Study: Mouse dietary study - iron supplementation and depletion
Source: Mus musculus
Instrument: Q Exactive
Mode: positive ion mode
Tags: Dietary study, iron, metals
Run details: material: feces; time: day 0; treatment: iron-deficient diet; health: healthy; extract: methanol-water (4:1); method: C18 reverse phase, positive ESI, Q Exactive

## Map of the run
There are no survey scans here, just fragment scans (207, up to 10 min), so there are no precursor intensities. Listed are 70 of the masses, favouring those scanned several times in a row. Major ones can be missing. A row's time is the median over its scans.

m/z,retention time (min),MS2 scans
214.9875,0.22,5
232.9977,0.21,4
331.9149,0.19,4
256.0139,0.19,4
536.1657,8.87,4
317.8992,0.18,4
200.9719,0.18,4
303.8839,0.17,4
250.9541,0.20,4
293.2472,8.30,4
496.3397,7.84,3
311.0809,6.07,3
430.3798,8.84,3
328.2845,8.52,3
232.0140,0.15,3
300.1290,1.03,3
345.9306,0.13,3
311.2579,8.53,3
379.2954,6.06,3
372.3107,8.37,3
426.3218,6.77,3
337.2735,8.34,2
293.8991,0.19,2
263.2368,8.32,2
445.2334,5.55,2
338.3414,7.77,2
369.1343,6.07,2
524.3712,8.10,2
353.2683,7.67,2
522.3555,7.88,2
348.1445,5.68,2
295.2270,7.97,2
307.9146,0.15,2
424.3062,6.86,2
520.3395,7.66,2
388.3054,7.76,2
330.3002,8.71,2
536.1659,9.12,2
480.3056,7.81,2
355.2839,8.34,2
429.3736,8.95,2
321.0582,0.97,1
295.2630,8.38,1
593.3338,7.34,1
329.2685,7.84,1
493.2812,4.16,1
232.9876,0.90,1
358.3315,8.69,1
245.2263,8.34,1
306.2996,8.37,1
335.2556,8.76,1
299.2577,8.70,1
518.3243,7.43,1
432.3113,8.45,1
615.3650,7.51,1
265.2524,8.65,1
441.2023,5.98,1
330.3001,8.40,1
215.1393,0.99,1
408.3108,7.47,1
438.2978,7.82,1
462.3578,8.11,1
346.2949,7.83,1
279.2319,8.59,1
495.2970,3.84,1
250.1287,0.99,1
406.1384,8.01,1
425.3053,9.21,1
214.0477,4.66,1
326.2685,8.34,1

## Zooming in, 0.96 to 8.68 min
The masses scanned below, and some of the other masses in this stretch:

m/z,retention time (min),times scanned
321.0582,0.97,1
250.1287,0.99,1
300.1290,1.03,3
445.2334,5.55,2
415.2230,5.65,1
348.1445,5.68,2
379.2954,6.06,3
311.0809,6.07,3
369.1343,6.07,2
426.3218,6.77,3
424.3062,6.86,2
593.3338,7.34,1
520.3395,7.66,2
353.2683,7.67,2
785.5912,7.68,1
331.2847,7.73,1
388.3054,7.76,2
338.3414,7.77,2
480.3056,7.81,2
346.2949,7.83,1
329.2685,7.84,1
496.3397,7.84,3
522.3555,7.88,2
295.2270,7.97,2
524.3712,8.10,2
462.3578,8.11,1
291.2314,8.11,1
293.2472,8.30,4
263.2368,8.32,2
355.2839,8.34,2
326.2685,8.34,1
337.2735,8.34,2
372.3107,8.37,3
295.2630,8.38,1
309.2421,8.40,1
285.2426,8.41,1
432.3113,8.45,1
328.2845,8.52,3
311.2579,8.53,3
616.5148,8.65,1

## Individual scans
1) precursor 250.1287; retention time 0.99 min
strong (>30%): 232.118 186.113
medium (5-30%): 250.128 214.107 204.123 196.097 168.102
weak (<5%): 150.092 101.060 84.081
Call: Level 3: related to the [M+H]+ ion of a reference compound, CC(C)CC(NC(C=O)C(O)C(O)C(O)CO)C(=O)O, with -C2H4O (-44.0262 Da). Formula C10H19NO6, [M+H]+. The scaffold is a hypothesis.
Peak formulas, by exact mass: 84.081: C5H10N+ (loss of C5H10O6); 150.092: C9H12NO+; 168.102: C9H14NO2+; 186.113: C9H16NO3+ (loss of CH2O2 + H2O); 196.097: C10H14NO3+ (loss of 3 H2O); 204.123: C9H18NO4+ (loss of CH2O2); 214.107: C10H16NO4+ (loss of 2 H2O); 232.118: C10H18NO5+ (loss of H2O); 250.128: precursor

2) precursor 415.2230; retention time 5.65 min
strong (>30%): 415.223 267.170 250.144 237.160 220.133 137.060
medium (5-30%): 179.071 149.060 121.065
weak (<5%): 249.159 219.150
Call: C23H31N2O5+; most likely C23H30N2O5 as [M+H]+. No structure assigned. Likely class: Phenols.
Ranked candidates for C23H30N2O5 [M+H]+: COc1cc(CCC(=O)NCCCCNC(=O)CCc2ccc(O)cc2)ccc1O (in silico) 20%; none of these 80%
Peak formulas, by exact mass: 121.065: C8H9O+; 137.060: C8H9O2+; 149.060: C9H9O2+; 179.071: C10H11O3+; 219.150: C13H19N2O+ (loss of C10H12O4); 220.133: C13H18NO2+ (loss of C10H13NO3); 237.160: C13H21N2O2+ (loss of C10H10O3); 249.159: C14H21N2O2+ (loss of C9H10O3); 250.144: C14H20NO3+ (loss of C9H11NO2); 267.170: C14H23N2O3+ (loss of C9H8O2); 415.223: precursor

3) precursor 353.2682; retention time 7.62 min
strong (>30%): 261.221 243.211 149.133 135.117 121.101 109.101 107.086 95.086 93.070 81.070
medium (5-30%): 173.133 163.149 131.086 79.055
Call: Composition C21H37O4+; not identified further. Likely class: Fatty Acyls.
Peak formulas, by exact mass: 79.055: C6H7+; 81.070: C6H9+; 93.070: C7H9+; 95.086: C7H11+; 107.086: C8H11+; 109.101: C8H13+; 131.086: C10H11+; 149.133: C11H17+; 163.149: C12H19+ (loss of C9H18O4); 173.133: C13H17+; 243.211: C18H27+; 261.221: C18H29O+ (loss of C3H8O3)

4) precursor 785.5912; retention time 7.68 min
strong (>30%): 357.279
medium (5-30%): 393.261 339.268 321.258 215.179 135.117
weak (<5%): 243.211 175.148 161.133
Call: Composition C48H81O8+; not identified further. Likely class: Steroids and steroid derivatives.
Peak formulas, by exact mass: 161.133: C12H17+; 175.148: C13H19+; 215.179: C16H23+; 243.211: C18H27+; 321.258: C24H33+; 339.268: C24H35O+; 357.279: C24H37O2+

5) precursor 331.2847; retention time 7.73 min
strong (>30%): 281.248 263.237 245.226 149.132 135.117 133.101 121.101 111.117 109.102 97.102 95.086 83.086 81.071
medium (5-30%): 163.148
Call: C19H39O4+; most likely C19H38O4 as [M+H]+. No structure assigned. Likely class: Fatty Acyls.
Ranked candidates for C19H38O4 [M+H]+: methyl 10,18-dihydroxyoctadecanoate, COC(=O)CCCCCCCCC(O)CCCCCCCCO 17%; methyl 9,18-dihydroxyoctadecanoate, COC(=O)CCCCCCCC(O)CCCCCCCCCO 16%; methyl 9,10-dihydroxyoctadecanoate, CCCCCCCCC(O)C(O)CCCCCCCC(=O)OC 6%; none of these 61%
Peak formulas, by exact mass: 81.071: C6H9+; 83.086: C6H11+; 95.086: C7H11+; 97.102: C7H13+; 109.102: C8H13+; 111.117: C8H15+; 133.101: C10H13+; 149.132: C11H17+; 163.148: C12H19+; 245.226: C18H29+; 263.237: C18H31O+; 281.248: C18H33O2+

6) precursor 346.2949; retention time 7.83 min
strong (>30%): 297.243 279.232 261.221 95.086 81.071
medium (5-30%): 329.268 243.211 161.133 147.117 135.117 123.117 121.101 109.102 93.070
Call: C19H40NO4+; most likely C19H36O4 as [M+NH4]+. No structure assigned.
Peak formulas, by exact mass: 81.071: C6H9+; 93.070: C7H9+; 95.086: C7H11+; 109.102: C8H13+; 123.117: C9H15+; 147.117: C11H15+; 161.133: C12H17+; 243.211: C18H27+; 261.221: C18H29O+; 279.232: C18H31O2+; 297.243: C18H33O3+; 329.268: C19H37O4+ (loss of NH3)

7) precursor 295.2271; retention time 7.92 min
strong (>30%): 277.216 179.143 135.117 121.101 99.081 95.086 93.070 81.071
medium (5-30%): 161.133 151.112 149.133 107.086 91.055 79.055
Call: C18H30O3, seen as [M+H]+: FA 18:3;O.
Peak formulas, by exact mass: 79.055: C6H7+; 81.071: C6H9+; 91.055: C7H7+; 93.070: C7H9+; 95.086: C7H11+; 99.081: C6H11O+ (loss of C12H20O2); 107.086: C8H11+ (loss of C10H20O3); 149.133: C11H17+ (loss of C7H14O3); 151.112: C10H15O+ (loss of C8H16O2); 161.133: C12H17+ (loss of C6H14O3); 179.143: C12H19O+ (loss of C6H12O2); 277.216: C18H29O2+ (loss of H2O)

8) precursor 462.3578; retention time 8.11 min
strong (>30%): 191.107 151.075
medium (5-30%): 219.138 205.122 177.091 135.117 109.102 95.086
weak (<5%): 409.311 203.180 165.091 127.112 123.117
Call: Composition C28H48NO4+; not identified further. Likely class: Prenol lipids.
Peak formulas, by exact mass: 95.086: C7H11+; 109.102: C8H13+; 123.117: C9H15+; 127.112: C8H15O+; 151.075: C9H11O2+; 165.091: C10H13O2+; 177.091: C11H13O2+; 191.107: C12H15O2+; 203.180: C15H23+; 205.122: C13H17O2+; 219.138: C14H19O2+; 409.311: C28H41O2+ (loss of 2 H2O + NH3)

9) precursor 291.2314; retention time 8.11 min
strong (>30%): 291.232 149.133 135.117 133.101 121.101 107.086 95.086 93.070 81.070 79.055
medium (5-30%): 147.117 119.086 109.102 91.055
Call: Composition C19H31O2+; not identified further. Likely class: Fatty Acyls.
Peak formulas, by exact mass: 79.055: C6H7+; 81.070: C6H9+; 91.055: C7H7+; 93.070: C7H9+ (loss of C12H22O2); 95.086: C7H11+ (loss of C12H20O2); 107.086: C8H11+ (loss of C11H20O2); 109.102: C8H13+ (loss of C11H18O2); 119.086: C9H11+ (loss of C10H20O2); 133.101: C10H13+ (loss of C9H18O2); 147.117: C11H15+ (loss of C8H16O2); 149.133: C11H17+ (loss of C8H14O2); 291.232: precursor

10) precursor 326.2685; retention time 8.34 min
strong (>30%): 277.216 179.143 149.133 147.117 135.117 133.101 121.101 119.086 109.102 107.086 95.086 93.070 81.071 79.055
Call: Composition C19H36NO3+; not identified further.
Peak formulas, by exact mass: 79.055: C6H7+; 81.071: C6H9+; 93.070: C7H9+; 95.086: C7H11+; 107.086: C8H11+; 109.102: C8H13+; 119.086: C9H11+; 133.101: C10H13+; 147.117: C11H15+; 149.133: C11H17+ (loss of C8H19NO3); 179.143: C12H19O+ (loss of C7H17NO2); 277.216: C18H29O2+

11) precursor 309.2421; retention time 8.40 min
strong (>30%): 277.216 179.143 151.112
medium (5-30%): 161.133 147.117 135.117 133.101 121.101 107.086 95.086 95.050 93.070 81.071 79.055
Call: Likely the lipid FA 18:3;O methyl ester (C19H32O3, [M+H]+).
Peak formulas, by exact mass: 79.055: C6H7+; 81.071: C6H9+; 93.070: C7H9+; 95.050: C6H7O+; 95.086: C7H11+; 107.086: C8H11+; 133.101: C10H13+ (loss of C9H20O3); 147.117: C11H15+ (loss of C8H18O3); 151.112: C10H15O+ (loss of C9H18O2); 161.133: C12H17+ (loss of C7H16O3); 179.143: C12H19O+ (loss of C7H14O2); 277.216: C18H29O2+ (loss of CH4O)

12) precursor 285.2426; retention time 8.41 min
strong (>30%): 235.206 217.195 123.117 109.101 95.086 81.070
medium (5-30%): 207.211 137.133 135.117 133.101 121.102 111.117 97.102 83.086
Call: Composition C17H33O3+; not identified further.
Peak formulas, by exact mass: 81.070: C6H9+; 83.086: C6H11+; 95.086: C7H11+ (loss of C10H22O3); 97.102: C7H13+ (loss of C10H20O3); 109.101: C8H13+ (loss of C9H20O3); 111.117: C8H15+ (loss of C9H18O3); 123.117: C9H15+ (loss of C8H18O3); 133.101: C10H13+; 137.133: C10H17+ (loss of C7H16O3); 207.211: C15H27+ (loss of C2H6O3); 217.195: C16H25+; 235.206: C16H27O+

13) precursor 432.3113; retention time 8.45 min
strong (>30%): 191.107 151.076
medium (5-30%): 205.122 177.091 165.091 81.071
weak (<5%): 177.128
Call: Composition C26H42NO4+; not identified further.
Peak formulas, by exact mass: 81.071: C6H9+; 151.076: C9H11O2+; 165.091: C10H13O2+; 177.091: C11H13O2+; 177.128: C12H17O+; 191.107: C12H15O2+; 205.122: C13H17O2+

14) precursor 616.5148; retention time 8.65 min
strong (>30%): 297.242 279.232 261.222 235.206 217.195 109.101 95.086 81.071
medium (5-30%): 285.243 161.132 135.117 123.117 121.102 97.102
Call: Composition C35H70NO7+; not identified further. Likely class: Fatty Acyls.
Peak formulas, by exact mass: 81.071: C6H9+; 95.086: C7H11+; 97.102: C7H13+; 109.101: C8H13+; 123.117: C9H15+; 161.132: C12H17+; 217.195: C16H25+; 235.206: C16H27O+; 261.222: C18H29O+; 279.232: C18H31O2+; 285.243: C17H33O3+; 297.242: C18H33O3+

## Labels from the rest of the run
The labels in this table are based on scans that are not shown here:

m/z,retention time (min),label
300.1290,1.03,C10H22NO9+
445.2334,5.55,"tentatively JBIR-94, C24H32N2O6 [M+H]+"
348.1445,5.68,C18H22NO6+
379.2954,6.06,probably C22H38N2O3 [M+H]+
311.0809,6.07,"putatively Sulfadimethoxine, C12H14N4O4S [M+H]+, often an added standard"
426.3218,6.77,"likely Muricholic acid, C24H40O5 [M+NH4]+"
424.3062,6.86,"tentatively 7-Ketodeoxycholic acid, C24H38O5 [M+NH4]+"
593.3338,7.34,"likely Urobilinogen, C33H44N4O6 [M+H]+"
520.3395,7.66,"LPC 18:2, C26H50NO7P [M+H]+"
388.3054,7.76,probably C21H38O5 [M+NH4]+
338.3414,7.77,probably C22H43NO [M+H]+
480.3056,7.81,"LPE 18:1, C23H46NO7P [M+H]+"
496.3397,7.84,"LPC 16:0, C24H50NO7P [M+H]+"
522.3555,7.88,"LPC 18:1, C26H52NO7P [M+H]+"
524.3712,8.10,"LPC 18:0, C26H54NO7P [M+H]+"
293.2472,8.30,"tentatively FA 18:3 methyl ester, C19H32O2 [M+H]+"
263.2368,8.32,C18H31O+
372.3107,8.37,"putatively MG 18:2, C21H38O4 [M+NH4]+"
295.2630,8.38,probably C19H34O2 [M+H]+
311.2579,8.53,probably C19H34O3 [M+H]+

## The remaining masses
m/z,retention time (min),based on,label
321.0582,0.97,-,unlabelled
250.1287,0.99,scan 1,probably C10H19NO6 [M+H]+
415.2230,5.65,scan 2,probably C23H30N2O5 [M+H]+
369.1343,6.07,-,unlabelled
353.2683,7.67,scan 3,C21H37O4+
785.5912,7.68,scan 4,C48H81O8+
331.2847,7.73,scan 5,probably C19H38O4 [M+H]+
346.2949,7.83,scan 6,probably C19H36O4 [M+NH4]+
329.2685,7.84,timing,probably [M+H]+ of the molecule that gives 346.2949 (C19H36O4)
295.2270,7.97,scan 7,"putatively FA 18:3;O, C18H30O3 [M+H]+"
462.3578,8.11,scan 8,C28H48NO4+
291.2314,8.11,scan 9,C19H31O2+
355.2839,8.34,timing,probably [M+H]+ of the molecule that gives 372.3107 (putatively MG 18:2)
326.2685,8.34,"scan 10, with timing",probably [M+NH4]+ of the molecule that gives 309.2421 (likely FA 18:3;O methyl ester)
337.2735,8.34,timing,probably [M+H-H2O]+ of the molecule that gives 372.3107 (putatively MG 18:2)
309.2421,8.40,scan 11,"likely FA 18:3;O methyl ester, C19H32O3 [M+H]+"
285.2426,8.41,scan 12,C17H33O3+
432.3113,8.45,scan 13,C26H42NO4+
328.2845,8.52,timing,probably [M+NH4]+ of the molecule that gives 311.2579 (C19H34O3)
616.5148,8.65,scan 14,C35H70NO7+

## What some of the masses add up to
- At 7.83 min, 2 masses probably come from one molecule, C19H36O4: 346.2949 [M+NH4]+ and 329.2685 [M+H]+.
- At 8.37 min, 3 masses probably come from one molecule, putatively MG 18:2 (C21H38O4): 372.3107 [M+NH4]+, 355.2839 [M+H]+ and 337.2735 [M+H-H2O]+.
- At 8.40 min, 2 masses probably come from one molecule, likely FA 18:3;O methyl ester (C19H32O3): 309.2421 [M+H]+ and 326.2685 [M+NH4]+.
- At 8.53 min, 2 masses probably come from one molecule, C19H34O3: 311.2579 [M+H]+ and 328.2845 [M+NH4]+.